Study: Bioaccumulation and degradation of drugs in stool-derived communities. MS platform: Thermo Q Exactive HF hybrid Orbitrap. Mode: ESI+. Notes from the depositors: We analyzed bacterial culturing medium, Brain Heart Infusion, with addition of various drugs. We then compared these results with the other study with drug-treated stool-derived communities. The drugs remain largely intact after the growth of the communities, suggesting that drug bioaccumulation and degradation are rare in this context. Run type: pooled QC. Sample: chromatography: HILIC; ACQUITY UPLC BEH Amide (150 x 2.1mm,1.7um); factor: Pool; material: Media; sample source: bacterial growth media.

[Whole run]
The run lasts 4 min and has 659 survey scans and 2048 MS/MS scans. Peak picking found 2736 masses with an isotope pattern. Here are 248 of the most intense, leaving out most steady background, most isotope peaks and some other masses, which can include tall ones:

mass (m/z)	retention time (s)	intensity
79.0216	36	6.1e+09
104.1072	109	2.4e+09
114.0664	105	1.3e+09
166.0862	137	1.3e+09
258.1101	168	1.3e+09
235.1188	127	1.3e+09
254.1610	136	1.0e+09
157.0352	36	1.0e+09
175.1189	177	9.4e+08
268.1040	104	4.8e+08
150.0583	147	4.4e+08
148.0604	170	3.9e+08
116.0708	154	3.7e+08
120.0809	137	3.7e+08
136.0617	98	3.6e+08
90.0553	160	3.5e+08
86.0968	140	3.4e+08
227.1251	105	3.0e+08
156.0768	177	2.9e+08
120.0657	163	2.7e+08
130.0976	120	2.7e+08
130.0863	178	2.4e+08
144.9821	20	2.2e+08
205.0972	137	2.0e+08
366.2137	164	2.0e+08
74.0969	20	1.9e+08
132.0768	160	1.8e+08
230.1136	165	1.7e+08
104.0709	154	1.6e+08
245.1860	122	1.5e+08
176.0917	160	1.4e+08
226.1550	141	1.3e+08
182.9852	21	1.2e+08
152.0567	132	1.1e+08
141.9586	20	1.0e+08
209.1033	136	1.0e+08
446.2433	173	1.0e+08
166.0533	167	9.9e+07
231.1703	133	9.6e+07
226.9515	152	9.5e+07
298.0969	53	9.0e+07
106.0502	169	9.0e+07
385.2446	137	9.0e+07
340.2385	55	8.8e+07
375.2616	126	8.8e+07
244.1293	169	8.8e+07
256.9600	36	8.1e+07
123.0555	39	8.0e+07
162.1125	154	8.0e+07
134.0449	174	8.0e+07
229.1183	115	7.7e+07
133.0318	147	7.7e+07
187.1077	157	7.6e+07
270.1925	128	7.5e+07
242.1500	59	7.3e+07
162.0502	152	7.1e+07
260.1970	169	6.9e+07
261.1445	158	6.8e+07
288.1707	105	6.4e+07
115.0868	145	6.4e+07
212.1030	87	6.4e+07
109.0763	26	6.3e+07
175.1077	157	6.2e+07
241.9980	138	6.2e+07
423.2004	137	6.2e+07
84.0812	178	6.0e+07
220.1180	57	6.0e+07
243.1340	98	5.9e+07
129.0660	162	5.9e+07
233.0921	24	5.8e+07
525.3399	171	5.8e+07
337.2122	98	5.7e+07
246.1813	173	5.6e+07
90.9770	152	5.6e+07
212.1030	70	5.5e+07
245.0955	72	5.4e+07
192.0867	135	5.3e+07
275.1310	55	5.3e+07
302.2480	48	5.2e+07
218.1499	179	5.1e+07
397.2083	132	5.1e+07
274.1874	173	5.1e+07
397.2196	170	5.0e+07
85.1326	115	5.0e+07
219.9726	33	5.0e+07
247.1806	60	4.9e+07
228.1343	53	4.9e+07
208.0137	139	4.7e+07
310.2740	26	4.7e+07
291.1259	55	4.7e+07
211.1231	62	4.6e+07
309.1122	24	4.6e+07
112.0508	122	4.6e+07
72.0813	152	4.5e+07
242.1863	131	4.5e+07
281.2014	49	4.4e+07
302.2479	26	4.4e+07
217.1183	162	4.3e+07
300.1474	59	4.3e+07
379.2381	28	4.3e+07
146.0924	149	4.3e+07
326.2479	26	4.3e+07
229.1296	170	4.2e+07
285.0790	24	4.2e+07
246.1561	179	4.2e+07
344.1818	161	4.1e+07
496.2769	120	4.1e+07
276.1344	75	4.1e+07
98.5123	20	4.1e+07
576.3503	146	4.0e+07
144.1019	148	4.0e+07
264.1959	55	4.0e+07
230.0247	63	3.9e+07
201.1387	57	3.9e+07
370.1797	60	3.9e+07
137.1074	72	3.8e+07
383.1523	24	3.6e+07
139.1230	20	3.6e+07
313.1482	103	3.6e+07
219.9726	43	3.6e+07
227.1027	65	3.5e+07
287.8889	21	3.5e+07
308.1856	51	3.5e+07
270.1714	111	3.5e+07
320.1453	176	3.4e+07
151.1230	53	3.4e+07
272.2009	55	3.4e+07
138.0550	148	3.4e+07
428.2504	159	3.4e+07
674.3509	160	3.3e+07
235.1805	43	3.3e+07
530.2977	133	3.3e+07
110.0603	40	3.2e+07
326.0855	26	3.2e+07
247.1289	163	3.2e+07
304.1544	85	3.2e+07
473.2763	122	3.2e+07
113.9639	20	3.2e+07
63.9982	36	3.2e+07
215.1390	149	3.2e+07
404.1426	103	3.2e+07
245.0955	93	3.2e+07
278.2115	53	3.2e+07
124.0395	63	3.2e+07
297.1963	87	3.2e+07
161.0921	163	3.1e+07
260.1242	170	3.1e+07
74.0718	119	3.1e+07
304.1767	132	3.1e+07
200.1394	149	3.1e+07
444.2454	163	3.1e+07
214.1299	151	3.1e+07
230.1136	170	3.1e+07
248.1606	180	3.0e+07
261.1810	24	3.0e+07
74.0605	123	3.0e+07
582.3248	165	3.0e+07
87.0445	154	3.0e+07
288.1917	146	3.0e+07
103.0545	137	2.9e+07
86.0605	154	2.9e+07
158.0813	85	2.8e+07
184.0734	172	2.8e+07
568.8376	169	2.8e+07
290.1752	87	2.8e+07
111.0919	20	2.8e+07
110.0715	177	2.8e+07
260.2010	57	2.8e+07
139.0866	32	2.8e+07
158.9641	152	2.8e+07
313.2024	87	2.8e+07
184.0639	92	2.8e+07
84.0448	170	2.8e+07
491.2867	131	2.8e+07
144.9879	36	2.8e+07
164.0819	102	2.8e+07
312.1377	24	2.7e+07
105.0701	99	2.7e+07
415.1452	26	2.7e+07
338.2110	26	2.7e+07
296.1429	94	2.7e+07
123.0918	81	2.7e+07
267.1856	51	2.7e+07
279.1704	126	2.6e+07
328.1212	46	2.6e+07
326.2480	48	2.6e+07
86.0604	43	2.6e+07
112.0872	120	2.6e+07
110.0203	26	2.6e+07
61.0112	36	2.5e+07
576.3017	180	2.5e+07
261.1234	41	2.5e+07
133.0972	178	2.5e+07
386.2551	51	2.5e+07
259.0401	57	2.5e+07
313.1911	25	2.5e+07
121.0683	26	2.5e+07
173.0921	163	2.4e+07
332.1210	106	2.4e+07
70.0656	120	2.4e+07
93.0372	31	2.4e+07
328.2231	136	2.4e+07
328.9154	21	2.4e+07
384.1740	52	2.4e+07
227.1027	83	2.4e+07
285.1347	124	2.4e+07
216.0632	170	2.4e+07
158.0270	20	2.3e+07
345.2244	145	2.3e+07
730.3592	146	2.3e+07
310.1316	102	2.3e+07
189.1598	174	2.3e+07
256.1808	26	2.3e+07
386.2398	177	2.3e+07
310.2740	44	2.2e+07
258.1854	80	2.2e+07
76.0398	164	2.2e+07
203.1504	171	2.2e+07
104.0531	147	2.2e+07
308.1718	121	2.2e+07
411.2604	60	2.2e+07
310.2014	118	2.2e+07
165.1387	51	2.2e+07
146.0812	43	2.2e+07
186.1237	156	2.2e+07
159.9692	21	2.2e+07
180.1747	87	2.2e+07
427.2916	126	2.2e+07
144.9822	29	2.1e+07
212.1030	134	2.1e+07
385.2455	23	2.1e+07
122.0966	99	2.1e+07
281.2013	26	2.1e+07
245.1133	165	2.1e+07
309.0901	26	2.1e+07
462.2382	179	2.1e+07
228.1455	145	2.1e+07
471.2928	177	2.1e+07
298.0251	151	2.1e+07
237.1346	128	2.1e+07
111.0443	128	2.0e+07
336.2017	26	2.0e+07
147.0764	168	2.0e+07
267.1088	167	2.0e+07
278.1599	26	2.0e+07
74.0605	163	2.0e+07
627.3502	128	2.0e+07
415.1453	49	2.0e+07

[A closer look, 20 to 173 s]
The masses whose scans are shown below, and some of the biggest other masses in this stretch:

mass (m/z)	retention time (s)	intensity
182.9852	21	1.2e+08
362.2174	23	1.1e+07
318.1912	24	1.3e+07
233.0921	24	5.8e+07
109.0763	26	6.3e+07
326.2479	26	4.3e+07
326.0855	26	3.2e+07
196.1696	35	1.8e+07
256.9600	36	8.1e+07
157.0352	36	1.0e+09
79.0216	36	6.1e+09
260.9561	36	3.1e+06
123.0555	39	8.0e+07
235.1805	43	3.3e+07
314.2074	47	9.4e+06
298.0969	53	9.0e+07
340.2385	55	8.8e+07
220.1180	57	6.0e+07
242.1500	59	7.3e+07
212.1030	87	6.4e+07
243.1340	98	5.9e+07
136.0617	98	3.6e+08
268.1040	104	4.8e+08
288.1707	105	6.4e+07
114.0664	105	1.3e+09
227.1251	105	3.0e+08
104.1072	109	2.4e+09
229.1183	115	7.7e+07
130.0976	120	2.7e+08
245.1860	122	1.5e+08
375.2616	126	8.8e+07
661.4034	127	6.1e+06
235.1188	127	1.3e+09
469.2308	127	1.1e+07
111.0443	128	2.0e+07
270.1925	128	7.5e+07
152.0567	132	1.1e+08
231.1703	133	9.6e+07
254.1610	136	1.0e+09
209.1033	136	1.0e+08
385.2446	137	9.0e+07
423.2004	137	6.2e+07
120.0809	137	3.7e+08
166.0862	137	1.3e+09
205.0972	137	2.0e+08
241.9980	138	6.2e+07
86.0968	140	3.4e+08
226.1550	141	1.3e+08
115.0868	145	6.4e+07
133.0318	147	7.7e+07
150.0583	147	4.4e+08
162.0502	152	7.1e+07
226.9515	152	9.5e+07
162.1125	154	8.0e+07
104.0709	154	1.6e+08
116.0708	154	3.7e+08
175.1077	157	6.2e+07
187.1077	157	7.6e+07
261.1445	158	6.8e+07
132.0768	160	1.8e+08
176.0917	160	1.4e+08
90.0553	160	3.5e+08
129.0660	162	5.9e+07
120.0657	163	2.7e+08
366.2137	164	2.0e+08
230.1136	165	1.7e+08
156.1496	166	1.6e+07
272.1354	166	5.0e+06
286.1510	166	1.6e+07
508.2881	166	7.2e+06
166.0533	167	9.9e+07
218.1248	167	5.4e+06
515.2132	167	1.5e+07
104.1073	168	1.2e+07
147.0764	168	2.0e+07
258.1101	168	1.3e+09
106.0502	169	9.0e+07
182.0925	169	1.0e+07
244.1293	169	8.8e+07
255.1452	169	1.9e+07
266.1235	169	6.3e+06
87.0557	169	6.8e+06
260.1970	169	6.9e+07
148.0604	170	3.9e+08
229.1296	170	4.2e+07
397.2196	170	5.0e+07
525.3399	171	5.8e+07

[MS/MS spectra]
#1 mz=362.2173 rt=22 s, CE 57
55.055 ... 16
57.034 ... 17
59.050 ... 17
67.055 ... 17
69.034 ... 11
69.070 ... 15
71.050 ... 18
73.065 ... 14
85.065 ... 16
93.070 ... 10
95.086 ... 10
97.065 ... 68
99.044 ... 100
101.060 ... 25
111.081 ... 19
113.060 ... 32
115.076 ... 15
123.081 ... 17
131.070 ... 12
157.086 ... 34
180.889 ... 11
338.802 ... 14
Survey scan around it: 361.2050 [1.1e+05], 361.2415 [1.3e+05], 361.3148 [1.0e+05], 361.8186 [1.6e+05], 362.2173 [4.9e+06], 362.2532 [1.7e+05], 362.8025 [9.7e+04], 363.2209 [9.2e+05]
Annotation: Likely formula C17H28O7 ([M+NH4]+, ion C17H32NO7+).
Peak formulas, by exact mass: 55.055 = C4H7+ | 57.034 = C3H5O+ | 59.050 = C3H7O+ | 67.055 = C5H7+ | 69.034 = C4H5O+ | 69.070 = C5H9+ | 71.050 = C4H7O+ | 73.065 = C4H9O+ | 85.065 = C5H9O+ | 93.070 = C7H9+ | 95.086 = C7H11+ | 97.065 = C6H9O+ | 99.044 = C5H7O2+ | 101.060 = C5H9O2+ | 111.081 = C7H11O+ | 113.060 = C6H9O2+ | 115.076 = C6H11O2+ | 123.081 = C8H11O+ | 131.070 = C6H11O3+ | 157.086 = C8H13O3+

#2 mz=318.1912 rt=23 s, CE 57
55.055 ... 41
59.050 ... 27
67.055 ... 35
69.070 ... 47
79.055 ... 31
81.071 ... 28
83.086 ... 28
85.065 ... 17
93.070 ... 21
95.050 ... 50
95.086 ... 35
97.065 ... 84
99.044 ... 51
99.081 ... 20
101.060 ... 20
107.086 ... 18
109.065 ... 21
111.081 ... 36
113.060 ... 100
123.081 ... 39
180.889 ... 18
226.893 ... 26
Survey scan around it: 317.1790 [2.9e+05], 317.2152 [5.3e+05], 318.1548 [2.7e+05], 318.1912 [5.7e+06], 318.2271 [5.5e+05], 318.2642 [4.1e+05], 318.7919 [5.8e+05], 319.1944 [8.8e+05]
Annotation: Likely formula C15H24O6 ([M+NH4]+, ion C15H28NO6+).
Peak formulas, by exact mass: 55.055 = C4H7+ | 59.050 = C3H7O+ | 67.055 = C5H7+ | 69.070 = C5H9+ | 79.055 = C6H7+ | 81.071 = C6H9+ | 83.086 = C6H11+ | 85.065 = C5H9O+ | 93.070 = C7H9+ | 95.050 = C6H7O+ | 95.086 = C7H11+ | 97.065 = C6H9O+ | 99.044 = C5H7O2+ | 99.081 = C6H11O+ | 101.060 = C5H9O2+ | 107.086 = C8H11+ | 109.065 = C7H9O+ | 111.081 = C7H11O+ | 113.060 = C6H9O2+ | 123.081 = C8H11O+

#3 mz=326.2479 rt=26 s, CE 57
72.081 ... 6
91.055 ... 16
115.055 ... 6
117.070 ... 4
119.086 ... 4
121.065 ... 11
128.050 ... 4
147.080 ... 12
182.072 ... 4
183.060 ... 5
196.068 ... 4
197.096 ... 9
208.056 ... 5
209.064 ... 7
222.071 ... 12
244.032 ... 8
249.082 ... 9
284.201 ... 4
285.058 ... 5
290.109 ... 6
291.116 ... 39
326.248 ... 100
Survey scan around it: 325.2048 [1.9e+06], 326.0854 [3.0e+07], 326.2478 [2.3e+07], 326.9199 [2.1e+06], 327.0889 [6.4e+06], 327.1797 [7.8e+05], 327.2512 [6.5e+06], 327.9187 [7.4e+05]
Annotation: The ion is C22H32NO+. The spectrum may be mixed.

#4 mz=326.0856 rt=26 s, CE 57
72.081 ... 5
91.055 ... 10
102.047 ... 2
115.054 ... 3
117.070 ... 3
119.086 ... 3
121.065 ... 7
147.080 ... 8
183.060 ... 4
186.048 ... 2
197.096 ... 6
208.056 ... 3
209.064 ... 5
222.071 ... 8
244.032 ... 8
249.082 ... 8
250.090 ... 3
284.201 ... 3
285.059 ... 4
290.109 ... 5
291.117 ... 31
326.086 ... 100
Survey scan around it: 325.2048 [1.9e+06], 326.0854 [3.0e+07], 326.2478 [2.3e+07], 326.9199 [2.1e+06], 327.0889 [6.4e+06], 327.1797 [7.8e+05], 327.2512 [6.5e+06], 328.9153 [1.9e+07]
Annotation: [M+H]+ of C18H13ClFN3, probably Midazolam, Cc1ncc2n1-c1ccc(Cl)cc1C(c1ccccc1F)=NC2. Likely class: Benzodiazepines.
Peak formulas, by exact mass: 91.055 = C7H7+ | 102.047 = C3H5FN3+ | 115.054 = C9H7+ | 117.070 = C9H9+ | 119.086 = C9H11+ | 183.060 = C13H8F+ | 208.056 = C14H7FN+ | 209.064 = C14H8FN+• | 222.071 = C15H9FN+ | 244.032 = C14H8ClFN+ (loss of C4H6N2) | 249.082 = C16H10FN2+ (loss of C2H4ClN) | 285.059 = C16H11ClFN2+ (loss of C2H3N) | 290.109 = C18H13FN3+ (loss of HCl) | 291.117 = C18H14FN3+• | 326.086 = precursor
Candidates for C18H13ClFN3 [M+H]+, with the chance of each: Midazolam, Cc1ncc2n1-c1ccc(Cl)cc1C(c1ccccc1F)=NC2: 0.85 | not listed: 0.15

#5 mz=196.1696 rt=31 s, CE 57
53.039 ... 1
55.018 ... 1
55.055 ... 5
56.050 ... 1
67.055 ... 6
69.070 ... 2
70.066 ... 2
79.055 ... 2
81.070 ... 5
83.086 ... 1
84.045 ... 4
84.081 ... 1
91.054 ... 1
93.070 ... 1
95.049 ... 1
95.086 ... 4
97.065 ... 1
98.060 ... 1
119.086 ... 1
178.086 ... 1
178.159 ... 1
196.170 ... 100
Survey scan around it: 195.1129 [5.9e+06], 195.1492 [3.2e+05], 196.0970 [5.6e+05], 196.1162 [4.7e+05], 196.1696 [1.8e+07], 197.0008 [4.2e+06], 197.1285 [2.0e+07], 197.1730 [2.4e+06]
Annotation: Likely formula C12H21NO ([M+H]+, ion C12H22NO+).
Peak formulas, by exact mass: 53.039 = C4H5+ | 55.018 = C3H3O+ | 55.055 = C4H7+ | 56.050 = C3H6N+ | 67.055 = C5H7+ | 69.070 = C5H9+ | 70.066 = C4H8N+ | 79.055 = C6H7+ | 81.070 = C6H9+ | 83.086 = C6H11+ | 84.045 = C4H6NO+ | 84.081 = C5H10N+ | 91.054 = C7H7+ | 93.070 = C7H9+ | 95.049 = C6H7O+ | 95.086 = C7H11+ | 97.065 = C6H9O+ (loss of C6H13N) | 98.060 = C5H8NO+ (loss of C7H14) | 119.086 = C9H11+ | 178.159 = C12H20N+ (loss of H2O) | 196.170 = precursor
Candidates for C12H21NO [M+H]+, with the chance of each: 5-[(E)-oct-1-enyl]pyrrolidin-2-one, CCCCCCC=CC1CCC(=O)N1: 0.16 | not listed: 0.84

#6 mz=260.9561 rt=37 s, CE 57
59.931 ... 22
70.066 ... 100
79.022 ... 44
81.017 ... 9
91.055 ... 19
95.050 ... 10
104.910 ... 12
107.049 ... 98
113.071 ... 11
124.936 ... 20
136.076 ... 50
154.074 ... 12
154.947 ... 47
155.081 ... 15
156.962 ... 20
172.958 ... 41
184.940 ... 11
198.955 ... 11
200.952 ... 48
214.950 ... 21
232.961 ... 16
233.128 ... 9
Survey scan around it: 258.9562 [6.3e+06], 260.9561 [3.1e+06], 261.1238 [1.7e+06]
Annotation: Neutral losses: CO to 232.961, CH2O2 to 214.950.

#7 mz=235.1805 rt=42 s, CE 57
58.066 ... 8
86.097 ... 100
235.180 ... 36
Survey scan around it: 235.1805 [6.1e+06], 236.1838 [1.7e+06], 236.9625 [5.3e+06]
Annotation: Likely formula C14H22N2O ([M+H]+, ion C14H23N2O+).
Peak formulas, by exact mass: 58.066 = C3H8N+ | 86.097 = C5H12N+ | 235.180 = precursor

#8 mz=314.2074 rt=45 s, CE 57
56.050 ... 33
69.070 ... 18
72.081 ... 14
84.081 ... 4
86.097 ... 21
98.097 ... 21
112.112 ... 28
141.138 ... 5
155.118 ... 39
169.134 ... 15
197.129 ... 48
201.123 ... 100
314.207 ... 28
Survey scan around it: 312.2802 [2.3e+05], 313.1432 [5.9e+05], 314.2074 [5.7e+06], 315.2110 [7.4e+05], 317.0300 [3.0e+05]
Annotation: Likely formula C15H27N3O4 ([M+H]+, ion C15H28N3O4+). Likely class: Carboxylic acids and derivatives.
Peak formulas, by exact mass: 56.050 = C3H6N+ | 69.070 = C5H9+ | 72.081 = C4H10N+ | 84.081 = C5H10N+ | 86.097 = C5H12N+ | 98.097 = C6H12N+ | 112.112 = C7H14N+ | 141.138 = C8H17N2+ | 155.118 = C8H15N2O+ | 169.134 = C9H17N2O+ | 197.129 = C10H17N2O2+ | 201.123 = C9H17N2O3+ | 314.207 = precursor

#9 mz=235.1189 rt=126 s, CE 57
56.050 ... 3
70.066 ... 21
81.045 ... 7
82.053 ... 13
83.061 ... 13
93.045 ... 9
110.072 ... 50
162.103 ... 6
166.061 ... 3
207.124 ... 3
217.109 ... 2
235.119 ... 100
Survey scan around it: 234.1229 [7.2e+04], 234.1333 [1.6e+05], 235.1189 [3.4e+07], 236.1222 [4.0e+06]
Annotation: Level 2: Cyclo(his-pro) | C11H14N4O2 | [M+H]+ | O=C1NC(Cc2cnc[nH]2)C(=O)N2CCCC12.
Peak formulas, by exact mass: 56.050 = C3H6N+ | 70.066 = C4H8N+ pyrrolinium (proline/pyrrolidine immonium) | 81.045 = C4H5N2+ from *Cc1cnc[nH]1 | 83.061 = C4H7N2+ from *Cc1cnc[nH]1 | 93.045 = C5H5N2+ | 110.072 = C5H8N3+ histidine immonium | 162.103 = C9H12N3+ (loss of C2H3NO2) | 166.061 = C7H8N3O2+ (loss of C4H7N) | 207.124 = C10H15N4O+ (loss of CO) | 217.109 = C11H13N4O+ (loss of H2O) | 235.119 = precursor

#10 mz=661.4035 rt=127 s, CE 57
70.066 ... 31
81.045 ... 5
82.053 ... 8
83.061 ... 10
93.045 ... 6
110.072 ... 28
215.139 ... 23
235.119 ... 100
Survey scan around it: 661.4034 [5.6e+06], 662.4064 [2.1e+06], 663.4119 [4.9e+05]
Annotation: Likely formula C32H52N8O7 ([M+H]+, ion C32H53N8O7+).
Peak formulas, by exact mass: 70.066 = C4H8N+ | 81.045 = C4H5N2+ | 83.061 = C4H7N2+ | 93.045 = C5H5N2+ | 110.072 = C5H8N3+ | 215.139 = C10H19N2O3+
Candidates for C32H52N8O7 [M+H]+, with the chance of each: CC(C)CC(NC(=O)C(NC(=O)C(Cc1cnc[nH]1)NC(=O)C1CCCN1)C(C)C)C(=O)N1CCCC1C(=O)NC(C(=O)O)C(C)C (in silico): 0.06 | CCC(C)C(NC(=O)C(NC(=O)C(Cc1cnc[nH]1)NC(=O)C1CCCN1)C(C)C)C(=O)N1CCCC1C(=O)NC(C(=O)O)C(C)C (in silico): 0.05 | not listed: 0.89

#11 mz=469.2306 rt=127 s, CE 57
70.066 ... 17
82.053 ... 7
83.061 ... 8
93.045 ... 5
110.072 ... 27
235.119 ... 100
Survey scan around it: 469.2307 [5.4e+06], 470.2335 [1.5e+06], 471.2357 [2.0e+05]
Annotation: Comes out with scan 9, and together they fit one molecule, C11H14N4O2, as [M+H]+ there and [2M+H]+ here. So this ion is probably C22H29N8O4+.
Peak formulas, by exact mass: 70.066 = C4H8N+ | 83.061 = C4H7N2+ | 93.045 = C5H5N2+ | 110.072 = C5H8N3+ | 235.119 = C11H15N4O2+

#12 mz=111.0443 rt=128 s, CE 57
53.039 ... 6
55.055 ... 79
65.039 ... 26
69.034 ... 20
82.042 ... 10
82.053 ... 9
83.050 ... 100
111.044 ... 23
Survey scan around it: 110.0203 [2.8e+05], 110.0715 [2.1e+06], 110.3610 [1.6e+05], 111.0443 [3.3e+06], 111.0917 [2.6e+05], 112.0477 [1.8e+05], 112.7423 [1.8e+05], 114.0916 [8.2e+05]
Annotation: Likely formula C6H6O2 ([M+H]+, ion C6H7O2+).
Peak formulas, by exact mass: 53.039 = C4H5+ (loss of C2H2O2) | 55.055 = C4H7+ (loss of C2O2) | 65.039 = C5H5+ (loss of CH2O2) | 69.034 = C4H5O+ (loss of C2H2O) | 83.050 = C5H7O+ (loss of CO) | 111.044 = precursor
Candidates for C6H6O2 [M+H]+, with the chance of each: 2-Furanacetaldehyde, O=CCc1ccco1: 0.39 | Hydroquinone, Oc1ccc(O)cc1: 0.05 | Resorcinol, Oc1cccc(O)c1: 0.04 | 2-(furan-3-yl)acetaldehyde, O=CCc1ccoc1: 0.03 | not listed: 0.49

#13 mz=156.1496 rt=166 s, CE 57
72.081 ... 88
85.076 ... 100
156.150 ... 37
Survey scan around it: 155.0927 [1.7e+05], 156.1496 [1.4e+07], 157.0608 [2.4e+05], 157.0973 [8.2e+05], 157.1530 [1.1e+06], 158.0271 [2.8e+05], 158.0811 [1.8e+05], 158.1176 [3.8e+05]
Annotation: Likely formula C8H17N3 ([M+H]+, ion C8H18N3+).
Peak formulas, by exact mass: 72.081 = C4H10N+ (loss of C4H8N2) | 85.076 = C4H9N2+ (loss of C4H9N) | 156.150 = precursor

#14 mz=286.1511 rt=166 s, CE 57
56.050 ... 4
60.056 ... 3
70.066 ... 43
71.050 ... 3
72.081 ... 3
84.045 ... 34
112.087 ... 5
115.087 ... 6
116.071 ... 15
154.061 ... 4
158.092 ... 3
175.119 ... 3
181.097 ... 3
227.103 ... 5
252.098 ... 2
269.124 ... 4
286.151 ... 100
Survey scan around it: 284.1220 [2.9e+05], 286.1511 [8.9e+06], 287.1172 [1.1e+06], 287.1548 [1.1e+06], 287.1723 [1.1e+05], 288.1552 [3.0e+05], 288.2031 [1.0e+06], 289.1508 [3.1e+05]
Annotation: Likely formula C11H19N5O4 ([M+H]+, ion C11H20N5O4+).
Peak formulas, by exact mass: 56.050 = C3H6N+ | 70.066 = C4H8N+ | 71.050 = C4H7O+ | 72.081 = C4H10N+ | 84.045 = C4H6NO+ | 112.087 = C5H10N3+ | 115.087 = C5H11N2O+ | 116.071 = C5H10NO2+ | 154.061 = C6H8N3O2+ | 158.092 = C6H12N3O2+ | 175.119 = C6H15N4O2+ | 181.097 = C9H13N2O2+ | 227.103 = C10H15N2O4+ (loss of CH5N3) | 269.124 = C11H17N4O4+ (loss of NH3) | 286.151 = precursor
Candidates for C11H19N5O4 [M+H]+, with the chance of each: NC(N)=NCCCC(NC(=O)C1CCC(=O)N1)C(=O)O: 0.17 | not listed: 0.83

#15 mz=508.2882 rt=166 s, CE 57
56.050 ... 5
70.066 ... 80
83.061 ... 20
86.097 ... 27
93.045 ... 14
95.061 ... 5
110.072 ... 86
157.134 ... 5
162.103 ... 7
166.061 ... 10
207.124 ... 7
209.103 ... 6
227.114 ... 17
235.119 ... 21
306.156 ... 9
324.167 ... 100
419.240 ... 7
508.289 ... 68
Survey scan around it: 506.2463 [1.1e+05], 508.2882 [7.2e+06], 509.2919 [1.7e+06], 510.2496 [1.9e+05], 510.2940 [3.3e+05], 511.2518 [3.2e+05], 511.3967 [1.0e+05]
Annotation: Likely formula C23H37N7O6 ([M+H]+, ion C23H38N7O6+). Likely class: Polypeptides.
Peak formulas, by exact mass: 56.050 = C3H6N+ | 70.066 = C4H8N+ | 83.061 = C4H7N2+ | 86.097 = C5H12N+ | 93.045 = C5H5N2+ | 95.061 = C5H7N2+ | 110.072 = C5H8N3+ | 157.134 = C8H17N2O+ | 162.103 = C9H12N3+ | 166.061 = C7H8N3O2+ | 207.124 = C10H15N4O+ | 227.114 = C9H15N4O3+ | 306.156 = C14H20N5O3+ | 324.167 = C14H22N5O4+ | 419.240 = C20H31N6O4+ (loss of C3H7NO2) | 508.289 = precursor
Candidates for C23H37N7O6 [M+H]+, with the chance of each: CC(C)CC(NC(=O)C(C)N)C(=O)N1CCCC1C(=O)NC(Cc1c[nH]cn1)C(=O)NC(C)C(=O)O: 0.28 | CCC(C)C(NC(=O)C(C)N)C(=O)N1CCCC1C(=O)NC(Cc1cnc[nH]1)C(=O)NC(C)C(=O)O (in silico): 0.08 | not listed: 0.64

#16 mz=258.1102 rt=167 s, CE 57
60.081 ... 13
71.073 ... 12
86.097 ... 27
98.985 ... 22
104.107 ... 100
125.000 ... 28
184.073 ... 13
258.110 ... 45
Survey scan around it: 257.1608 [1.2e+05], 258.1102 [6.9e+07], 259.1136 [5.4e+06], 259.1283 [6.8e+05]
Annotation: Glycero-3-phosphocholine, C8H20NO6P, [M+H]+, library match (level 2). SMILES C[N+](C)(C)CCOP(=O)([O-])OCC(O)CO Isomers are not excluded.
Peak formulas, by exact mass: 60.081 = C3H10N+ | 86.097 = C5H12N+ | 98.985 = H4O4P+ | 104.107 = C5H14NO+ | 125.000 = C2H6O4P+ | 184.073 = C5H15NO4P+ (loss of C3H6O2) | 258.110 = precursor

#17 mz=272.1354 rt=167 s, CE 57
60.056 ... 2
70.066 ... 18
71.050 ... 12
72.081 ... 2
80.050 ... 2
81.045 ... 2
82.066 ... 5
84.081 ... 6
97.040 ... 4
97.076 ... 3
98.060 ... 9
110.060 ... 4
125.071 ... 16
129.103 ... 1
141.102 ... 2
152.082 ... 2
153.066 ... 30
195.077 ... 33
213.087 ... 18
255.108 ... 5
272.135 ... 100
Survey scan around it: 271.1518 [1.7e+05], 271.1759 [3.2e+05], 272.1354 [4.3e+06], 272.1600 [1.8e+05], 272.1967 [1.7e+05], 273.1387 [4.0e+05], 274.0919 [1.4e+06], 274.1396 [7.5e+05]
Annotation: Likely formula C10H17N5O4 ([M+H]+, ion C10H18N5O4+).
Peak formulas, by exact mass: 70.066 = C4H8N+ | 71.050 = C4H7O+ | 72.081 = C4H10N+ | 80.050 = C5H6N+ | 81.045 = C4H5N2+ | 82.066 = C5H8N+ | 84.081 = C5H10N+ | 97.040 = C4H5N2O+ | 97.076 = C5H9N2+ | 98.060 = C5H8NO+ | 110.060 = C6H8NO+ | 125.071 = C6H9N2O+ | 129.103 = C6H13N2O+ | 141.102 = C7H13N2O+ | 152.082 = C7H10N3O+ | 153.066 = C7H9N2O2+ | 195.077 = C9H11N2O3+ (loss of CH7N3O) | 213.087 = C9H13N2O4+ (loss of CH5N3) | 255.108 = C10H15N4O4+ (loss of NH3) | 272.135 = precursor
Candidates for C10H17N5O4 [M+H]+, with the chance of each: cyclo(L-arginyl-aspartyl), N=C(N)NCCCC1NC(=O)C(CC(=O)O)NC1=O: 0.39 | not listed: 0.61

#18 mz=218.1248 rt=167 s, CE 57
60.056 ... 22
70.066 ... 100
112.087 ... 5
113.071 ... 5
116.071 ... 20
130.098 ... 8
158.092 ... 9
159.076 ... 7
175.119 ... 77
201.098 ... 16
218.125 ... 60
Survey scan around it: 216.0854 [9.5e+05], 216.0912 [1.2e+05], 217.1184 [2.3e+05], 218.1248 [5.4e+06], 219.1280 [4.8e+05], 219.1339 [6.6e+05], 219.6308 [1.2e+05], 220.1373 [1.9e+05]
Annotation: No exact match. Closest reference: Valylarginine, CC(C)C(N)C(=O)NC(CCCN=C(N)N)C(=O)O ([M+H]+ 274.1874), shifted by -56.0626 (-C4H8). Formula C7H15N5O3, [M+H]+. The link is tentative.
Peak formulas, by exact mass: 70.066 = C4H8N+ | 112.087 = C5H10N3+ | 113.071 = C5H9N2O+ | 116.071 = C5H10NO2+ | 130.098 = C5H12N3O+ (loss of C2H4N2O2) | 158.092 = C6H12N3O2+ (loss of CH4N2O) | 159.076 = C6H11N2O3+ (loss of CH5N3) | 175.119 = C6H15N4O2+ (loss of HNCO) | 201.098 = C7H13N4O3+ (loss of NH3) | 218.125 = precursor

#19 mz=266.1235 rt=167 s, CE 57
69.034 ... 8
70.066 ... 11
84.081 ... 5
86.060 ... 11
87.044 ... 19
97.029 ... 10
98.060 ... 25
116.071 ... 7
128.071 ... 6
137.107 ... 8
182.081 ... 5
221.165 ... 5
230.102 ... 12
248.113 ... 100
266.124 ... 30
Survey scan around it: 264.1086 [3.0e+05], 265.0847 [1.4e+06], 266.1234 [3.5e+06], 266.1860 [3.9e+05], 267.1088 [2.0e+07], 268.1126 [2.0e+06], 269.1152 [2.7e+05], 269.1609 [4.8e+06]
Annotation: The ion is C10H20NO7+.
Peak formulas, by exact mass: 69.034 = C4H5O+ | 70.066 = C4H8N+ | 84.081 = C5H10N+ | 86.060 = C4H8NO+ | 87.044 = C4H7O2+ | 97.029 = C5H5O2+ | 98.060 = C5H8NO+ | 116.071 = C5H10NO2+ | 128.071 = C6H10NO2+ | 182.081 = C9H12NO3+ | 230.102 = C10H16NO5+ (loss of 2 H2O) | 248.113 = C10H18NO6+ (loss of H2O) | 266.124 = precursor

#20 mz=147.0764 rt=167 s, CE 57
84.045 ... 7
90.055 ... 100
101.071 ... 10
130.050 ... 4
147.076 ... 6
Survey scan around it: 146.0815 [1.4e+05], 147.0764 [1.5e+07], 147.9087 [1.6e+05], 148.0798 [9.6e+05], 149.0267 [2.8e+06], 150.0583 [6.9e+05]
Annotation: The ion is C5H11N2O3+. Likely class: Carboxylic acids and derivatives.
Peak formulas, by exact mass: 84.045 = C4H6NO+ (loss of CH5NO2) | 90.055 = C3H8NO2+ (loss of C2H3NO) | 101.071 = C4H9N2O+ (loss of CH2O2) | 130.050 = C5H8NO3+ (loss of NH3) | 147.076 = precursor

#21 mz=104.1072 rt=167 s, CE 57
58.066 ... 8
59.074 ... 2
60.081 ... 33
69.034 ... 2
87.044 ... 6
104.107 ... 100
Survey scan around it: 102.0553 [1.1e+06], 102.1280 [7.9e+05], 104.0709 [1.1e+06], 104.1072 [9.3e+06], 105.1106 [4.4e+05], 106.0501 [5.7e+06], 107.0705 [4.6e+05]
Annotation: Elutes with scan 16, which has this ion among its fragments, so it may be a piece broken off in the ion source. From this scan alone: The ion is C5H14NO+. Possibly formed in the source.
Peak formulas, by exact mass: 58.066 = C3H8N+ (loss of C2H6O) | 60.081 = C3H10N+ (loss of C2H4O) | 104.107 = precursor

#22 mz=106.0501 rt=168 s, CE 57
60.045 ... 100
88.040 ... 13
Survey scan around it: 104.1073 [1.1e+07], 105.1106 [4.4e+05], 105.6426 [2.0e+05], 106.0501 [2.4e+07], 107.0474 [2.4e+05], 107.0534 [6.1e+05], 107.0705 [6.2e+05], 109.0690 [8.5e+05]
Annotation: SERINE, NC(CO)C(=O)O; C3H7NO3, [M+H]+. No standard was run. Likely class: Carboxylic acids and derivatives.
Peak formulas, by exact mass: 60.045 = C2H6NO+ (loss of CH2O2) | 88.040 = C3H6NO2+ (loss of H2O)
Candidates for C3H7NO3 [M+H]+, with the chance of each: SERINE, NC(CO)C(=O)O: 0.92 | not listed: 0.08

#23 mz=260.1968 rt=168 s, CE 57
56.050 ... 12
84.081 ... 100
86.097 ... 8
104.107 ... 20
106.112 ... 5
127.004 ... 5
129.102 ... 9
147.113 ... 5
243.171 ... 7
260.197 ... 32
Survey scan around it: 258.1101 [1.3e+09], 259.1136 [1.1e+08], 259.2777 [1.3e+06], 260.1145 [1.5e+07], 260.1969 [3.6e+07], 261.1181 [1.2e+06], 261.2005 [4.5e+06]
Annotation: C12H25N3O3, [M+H]+: H-Lys-Leu-OH or an isomer (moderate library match). CC(C)CC(NC(=O)C(N)CCCCN)C(=O)O.
Peak formulas, by exact mass: 56.050 = C3H6N+ | 84.081 = C5H10N+ | 86.097 = C5H12N+ | 129.102 = C6H13N2O+ | 147.113 = C6H15N2O2+ | 243.171 = C12H23N2O3+ (loss of NH3) | 260.197 = precursor

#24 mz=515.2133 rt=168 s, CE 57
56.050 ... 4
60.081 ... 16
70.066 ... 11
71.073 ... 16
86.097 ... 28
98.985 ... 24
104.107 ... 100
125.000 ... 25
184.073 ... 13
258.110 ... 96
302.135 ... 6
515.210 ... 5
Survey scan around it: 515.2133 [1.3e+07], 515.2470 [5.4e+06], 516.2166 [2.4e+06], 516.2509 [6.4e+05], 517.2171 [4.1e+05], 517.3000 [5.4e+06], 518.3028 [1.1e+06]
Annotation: Appears at about the same time as scan 16, and the two masses fit one molecule, C8H20NO6P, as [M+H]+ there and [2M+H]+ here. That would make the ion C16H41N2O12P2+.
Peak formulas, by exact mass: 56.050 = C3H6N+ | 60.081 = C3H10N+ | 70.066 = C4H8N+ | 86.097 = C5H12N+ | 98.985 = H4O4P+ | 104.107 = C5H14NO+ | 125.000 = C2H6O4P+ | 184.073 = C5H15NO4P+ | 258.110 = C8H21NO6P+ | 515.210 = precursor

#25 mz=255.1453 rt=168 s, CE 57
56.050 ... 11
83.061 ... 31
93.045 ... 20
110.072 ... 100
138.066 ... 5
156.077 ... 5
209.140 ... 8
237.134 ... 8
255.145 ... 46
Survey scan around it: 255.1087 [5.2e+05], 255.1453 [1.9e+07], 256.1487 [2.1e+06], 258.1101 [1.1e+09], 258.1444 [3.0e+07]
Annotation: Level 3: C11H18N4O3 | [M+H]+ | histidyl-dl-valine or isomer | CC(C)C(NC(=O)C(N)Cc1c[nH]cn1)C(=O)O.
Peak formulas, by exact mass: 83.061 = C4H7N2+ | 93.045 = C5H5N2+ | 110.072 = C5H8N3+ | 138.066 = C6H8N3O+ | 156.077 = C6H10N3O2+ (loss of C5H9NO) | 209.140 = C10H17N4O+ (loss of CH2O2) | 237.134 = C11H17N4O2+ (loss of H2O) | 255.145 = precursor

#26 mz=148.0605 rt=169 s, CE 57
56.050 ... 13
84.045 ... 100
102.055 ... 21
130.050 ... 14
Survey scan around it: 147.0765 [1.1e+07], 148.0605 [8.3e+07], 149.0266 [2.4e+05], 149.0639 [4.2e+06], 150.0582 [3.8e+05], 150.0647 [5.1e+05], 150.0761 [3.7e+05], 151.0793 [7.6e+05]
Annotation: Neutral formula C5H9NO4 ([M+H]+); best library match glutamic acid, SMILES NC(CCC(=O)O)C(=O)O.
Peak formulas, by exact mass: 56.050 = C3H6N+ (loss of C2H4O4) | 84.045 = C4H6NO+ (loss of CH2O2 + H2O) | 102.055 = C4H8NO2+ (loss of CH2O2) | 130.050 = C5H8NO3+ (loss of H2O)

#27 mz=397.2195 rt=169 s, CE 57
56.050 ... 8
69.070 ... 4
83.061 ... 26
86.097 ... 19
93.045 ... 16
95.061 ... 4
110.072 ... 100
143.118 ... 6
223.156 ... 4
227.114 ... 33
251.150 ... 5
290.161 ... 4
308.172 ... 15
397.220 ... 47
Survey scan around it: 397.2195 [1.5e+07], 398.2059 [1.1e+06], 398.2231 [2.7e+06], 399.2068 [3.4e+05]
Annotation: Likely formula C17H28N6O5 ([M+H]+, ion C17H29N6O5+). Likely class: Polypeptides.
Peak formulas, by exact mass: 56.050 = C3H6N+ | 69.070 = C5H9+ | 83.061 = C4H7N2+ | 86.097 = C5H12N+ | 93.045 = C5H5N2+ | 95.061 = C5H7N2+ | 110.072 = C5H8N3+ | 143.118 = C7H15N2O+ | 223.156 = C11H19N4O+ | 227.114 = C9H15N4O3+ | 251.150 = C12H19N4O2+ | 290.161 = C14H20N5O2+ | 308.172 = C14H22N5O3+ (loss of C3H7NO2) | 397.220 = precursor
Candidates for C17H28N6O5 [M+H]+, with the chance of each: CCC(C)C(NC(=O)CN)C(=O)NC(Cc1cnc[nH]1)C(=O)NC(C)C(=O)O (in silico): 0.18 | not listed: 0.82

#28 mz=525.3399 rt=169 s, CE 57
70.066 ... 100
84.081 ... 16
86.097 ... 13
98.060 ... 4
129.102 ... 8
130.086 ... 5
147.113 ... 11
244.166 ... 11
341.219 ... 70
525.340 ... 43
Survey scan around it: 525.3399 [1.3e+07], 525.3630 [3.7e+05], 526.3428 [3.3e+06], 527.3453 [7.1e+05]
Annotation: Likely formula C25H44N6O6 ([M+H]+, ion C25H45N6O6+).
Peak formulas, by exact mass: 70.066 = C4H8N+ | 84.081 = C5H10N+ | 86.097 = C5H12N+ | 98.060 = C5H8NO+ | 129.102 = C6H13N2O+ | 130.086 = C6H12NO2+ | 147.113 = C6H15N2O2+ | 244.166 = C11H22N3O3+ | 341.219 = C16H29N4O4+ | 525.340 = precursor
Candidates for C25H44N6O6 [M+H]+, with the chance of each: CCC(C)C(NC(=O)C(C)N)C(=O)N1CCCC1C(=O)N1CCCC1C(=O)NC(CCCCN)C(=O)O (in silico): 0.15 | CC(C)CC(NC(=O)C(C)N)C(=O)N1CCCC1C(=O)N1CCCC1C(=O)NC(CCCCN)C(=O)O (in silico): 0.09 | not listed: 0.76

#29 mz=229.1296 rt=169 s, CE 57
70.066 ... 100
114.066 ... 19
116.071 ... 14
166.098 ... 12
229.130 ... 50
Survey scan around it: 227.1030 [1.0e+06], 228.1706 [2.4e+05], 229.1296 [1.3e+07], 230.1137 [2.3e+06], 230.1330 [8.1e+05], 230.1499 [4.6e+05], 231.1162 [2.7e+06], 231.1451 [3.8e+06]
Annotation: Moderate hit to N(delta)-(5-Methyl-4-oxo-2-imidazolin-2-yl)ornithine, CC1N=C(NCCCC(N)C(=O)O)NC1=O; C9H16N4O3 as [M+H]+. The formula is firmer than the structure. The spectrum does not separate it from Cc1[nH]c(NCCCC(N)C(=O)O)nc1O.
Peak formulas, by exact mass: 70.066 = C4H8N+ | 114.066 = C4H8N3O+ | 116.071 = C5H10NO2+ | 166.098 = C8H12N3O+ (loss of CH5NO2) | 229.130 = precursor

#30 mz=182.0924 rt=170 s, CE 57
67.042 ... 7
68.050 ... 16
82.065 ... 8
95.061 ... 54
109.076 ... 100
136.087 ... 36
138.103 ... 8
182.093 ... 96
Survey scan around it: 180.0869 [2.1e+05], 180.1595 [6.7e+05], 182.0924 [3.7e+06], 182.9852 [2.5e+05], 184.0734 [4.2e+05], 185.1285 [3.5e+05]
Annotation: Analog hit: histidine | NC(Cc1cnc[nH]1)C(=O)O | [M+H]+ | delta +26.0157 | +C2H2. Likely C8H11N3O2, observed as [M+H]+. The formula is firmer than the structure.
Peak formulas, by exact mass: 68.050 = C4H6N+ | 82.065 = C5H8N+ | 95.061 = C5H7N2+ (loss of C3H5NO2) | 109.076 = C6H9N2+ (loss of C2H3NO2) | 136.087 = C7H10N3+ (loss of CH2O2) | 182.093 = precursor

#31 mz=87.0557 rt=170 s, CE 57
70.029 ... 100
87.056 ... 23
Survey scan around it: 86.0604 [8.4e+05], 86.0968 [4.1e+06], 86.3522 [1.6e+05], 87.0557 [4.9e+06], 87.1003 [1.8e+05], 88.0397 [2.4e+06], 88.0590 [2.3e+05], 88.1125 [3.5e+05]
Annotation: The ion is C3H7N2O+.
Peak formulas, by exact mass: 70.029 = C3H4NO+ (loss of NH3) | 87.056 = precursor
Candidates for C3H6N2O [M+H]+, with the chance of each: 2-Imidazolidinone, O=C1NCCN1: 0.31 | not listed: 0.69

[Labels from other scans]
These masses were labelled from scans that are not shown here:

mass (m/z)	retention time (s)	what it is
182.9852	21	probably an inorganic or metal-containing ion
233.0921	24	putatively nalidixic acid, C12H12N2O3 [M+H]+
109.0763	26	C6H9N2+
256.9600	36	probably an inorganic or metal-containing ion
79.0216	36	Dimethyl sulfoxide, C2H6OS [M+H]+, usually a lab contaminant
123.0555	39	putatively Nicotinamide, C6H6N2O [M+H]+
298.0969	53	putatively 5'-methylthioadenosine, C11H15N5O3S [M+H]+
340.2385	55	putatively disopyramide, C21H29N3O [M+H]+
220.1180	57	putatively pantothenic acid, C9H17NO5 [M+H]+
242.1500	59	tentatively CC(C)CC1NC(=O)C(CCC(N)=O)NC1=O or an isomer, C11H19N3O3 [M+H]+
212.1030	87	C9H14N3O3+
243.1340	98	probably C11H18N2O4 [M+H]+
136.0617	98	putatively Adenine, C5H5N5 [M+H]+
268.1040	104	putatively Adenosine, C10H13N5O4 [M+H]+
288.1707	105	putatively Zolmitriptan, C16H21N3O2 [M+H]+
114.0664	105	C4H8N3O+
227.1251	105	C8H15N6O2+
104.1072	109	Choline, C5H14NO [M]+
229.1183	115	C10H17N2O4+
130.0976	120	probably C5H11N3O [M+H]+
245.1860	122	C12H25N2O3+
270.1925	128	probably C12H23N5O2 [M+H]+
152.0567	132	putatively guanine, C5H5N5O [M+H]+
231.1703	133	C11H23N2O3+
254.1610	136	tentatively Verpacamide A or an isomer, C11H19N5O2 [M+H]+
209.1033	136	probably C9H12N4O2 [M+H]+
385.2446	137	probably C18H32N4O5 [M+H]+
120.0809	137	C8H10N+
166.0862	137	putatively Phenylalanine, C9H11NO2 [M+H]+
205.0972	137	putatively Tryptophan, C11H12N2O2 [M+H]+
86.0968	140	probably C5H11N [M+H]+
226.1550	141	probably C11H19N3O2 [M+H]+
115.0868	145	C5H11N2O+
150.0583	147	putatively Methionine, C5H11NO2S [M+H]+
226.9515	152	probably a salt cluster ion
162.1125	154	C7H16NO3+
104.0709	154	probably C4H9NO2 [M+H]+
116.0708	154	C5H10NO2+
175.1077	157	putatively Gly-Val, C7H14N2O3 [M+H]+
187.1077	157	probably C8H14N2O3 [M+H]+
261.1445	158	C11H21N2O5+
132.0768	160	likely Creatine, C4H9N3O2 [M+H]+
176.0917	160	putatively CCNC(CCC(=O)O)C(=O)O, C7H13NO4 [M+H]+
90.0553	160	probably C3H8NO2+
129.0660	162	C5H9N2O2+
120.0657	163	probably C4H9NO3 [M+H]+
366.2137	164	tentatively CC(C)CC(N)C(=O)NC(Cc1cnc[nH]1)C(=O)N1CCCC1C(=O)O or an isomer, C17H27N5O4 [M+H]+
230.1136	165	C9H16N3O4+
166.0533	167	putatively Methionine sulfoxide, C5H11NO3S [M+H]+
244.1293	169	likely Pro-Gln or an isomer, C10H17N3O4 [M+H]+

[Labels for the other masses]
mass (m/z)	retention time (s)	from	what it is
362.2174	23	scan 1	probably C17H28O7 [M+NH4]+, in a PEG-type series, so probably a contaminant
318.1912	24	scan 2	probably C15H24O6 [M+NH4]+, in a PEG-type series, so probably a contaminant
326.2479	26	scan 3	probably C22H32NO+ (the spectrum may be mixed)
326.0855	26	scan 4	likely Midazolam, C18H13ClFN3 [M+H]+
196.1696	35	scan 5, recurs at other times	probably C12H21NO [M+H]+ (perhaps background, or a peak's tail)
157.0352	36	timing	probably [2M+H]+ of the molecule that gives 79.0216 (Dimethyl sulfoxide), usually a lab contaminant
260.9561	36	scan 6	not assigned
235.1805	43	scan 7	probably C14H22N2O [M+H]+
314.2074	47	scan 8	probably C15H27N3O4 [M+H]+
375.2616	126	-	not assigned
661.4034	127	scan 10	probably C32H52N8O7 [M+H]+
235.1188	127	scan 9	putatively Cyclo(his-pro), C11H14N4O2 [M+H]+
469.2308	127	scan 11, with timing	probably [2M+H]+ of the molecule that gives 235.1188 (putatively Cyclo(his-pro))
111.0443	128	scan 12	probably C6H6O2 [M+H]+
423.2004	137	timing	probably [M+K]+ of the molecule that gives 385.2446 (C18H32N4O5)
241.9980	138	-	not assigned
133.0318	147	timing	probably [M+H-NH3]+ of the molecule that gives 150.0583 (putatively Methionine)
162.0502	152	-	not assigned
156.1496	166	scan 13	probably C8H17N3 [M+H]+
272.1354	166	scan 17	probably C10H17N5O4 [M+H]+
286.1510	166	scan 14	probably C11H19N5O4 [M+H]+
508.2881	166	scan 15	probably C23H37N7O6 [M+H]+
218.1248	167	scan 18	probably C7H15N5O3 [M+H]+
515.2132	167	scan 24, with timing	probably [2M+H]+ of the molecule that gives 258.1101 (putatively Glycero-3-phosphocholine)
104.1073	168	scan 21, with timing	C5H14NO+, probably an in-source fragment of the molecule that gives 258.1101 (putatively Glycero-3-phosphocholine)
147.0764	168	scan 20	C5H11N2O3+
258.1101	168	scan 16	putatively Glycero-3-phosphocholine, C8H20NO6P [M+H]+
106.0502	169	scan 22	SERINE, C3H7NO3 [M+H]+
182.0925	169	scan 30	probably C8H11N3O2 [M+H]+
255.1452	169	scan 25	tentatively histidyl-dl-valine or an isomer, C11H18N4O3 [M+H]+
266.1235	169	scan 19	C10H20NO7+
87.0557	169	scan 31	C3H7N2O+
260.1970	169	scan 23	tentatively H-Lys-Leu-OH or an isomer, C12H25N3O3 [M+H]+
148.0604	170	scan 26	putatively glutamic acid, C5H9NO4 [M+H]+
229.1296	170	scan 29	tentatively N(delta)-(5-Methyl-4-oxo-2-imidazolin-2-yl)ornithine or an isomer, C9H16N4O3 [M+H]+
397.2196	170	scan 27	probably C17H28N6O5 [M+H]+
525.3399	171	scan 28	probably C25H44N6O6 [M+H]+

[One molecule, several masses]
- At 36 s, 2 masses probably come from one molecule, Dimethyl sulfoxide (C2H6OS), usually a lab contaminant: 79.0216 [M+H]+ and 157.0352 [2M+H]+.
- At 127 s, 2 masses probably come from one molecule, putatively Cyclo(his-pro) (C11H14N4O2): 235.1188 [M+H]+ and 469.2308 [2M+H]+.
- At 137 s, 2 masses probably come from one molecule, C18H32N4O5: 385.2446 [M+H]+ and 423.2004 [M+K]+.
- At 147 s, 2 masses probably come from one molecule, putatively Methionine (C5H11NO2S): 150.0583 [M+H]+ and 133.0318 [M+H-NH3]+.
- At 168 s, 3 masses probably come from one molecule, putatively Glycero-3-phosphocholine (C8H20NO6P): 258.1101 [M+H]+, 515.2132 [2M+H]+ and 104.1073 fragment.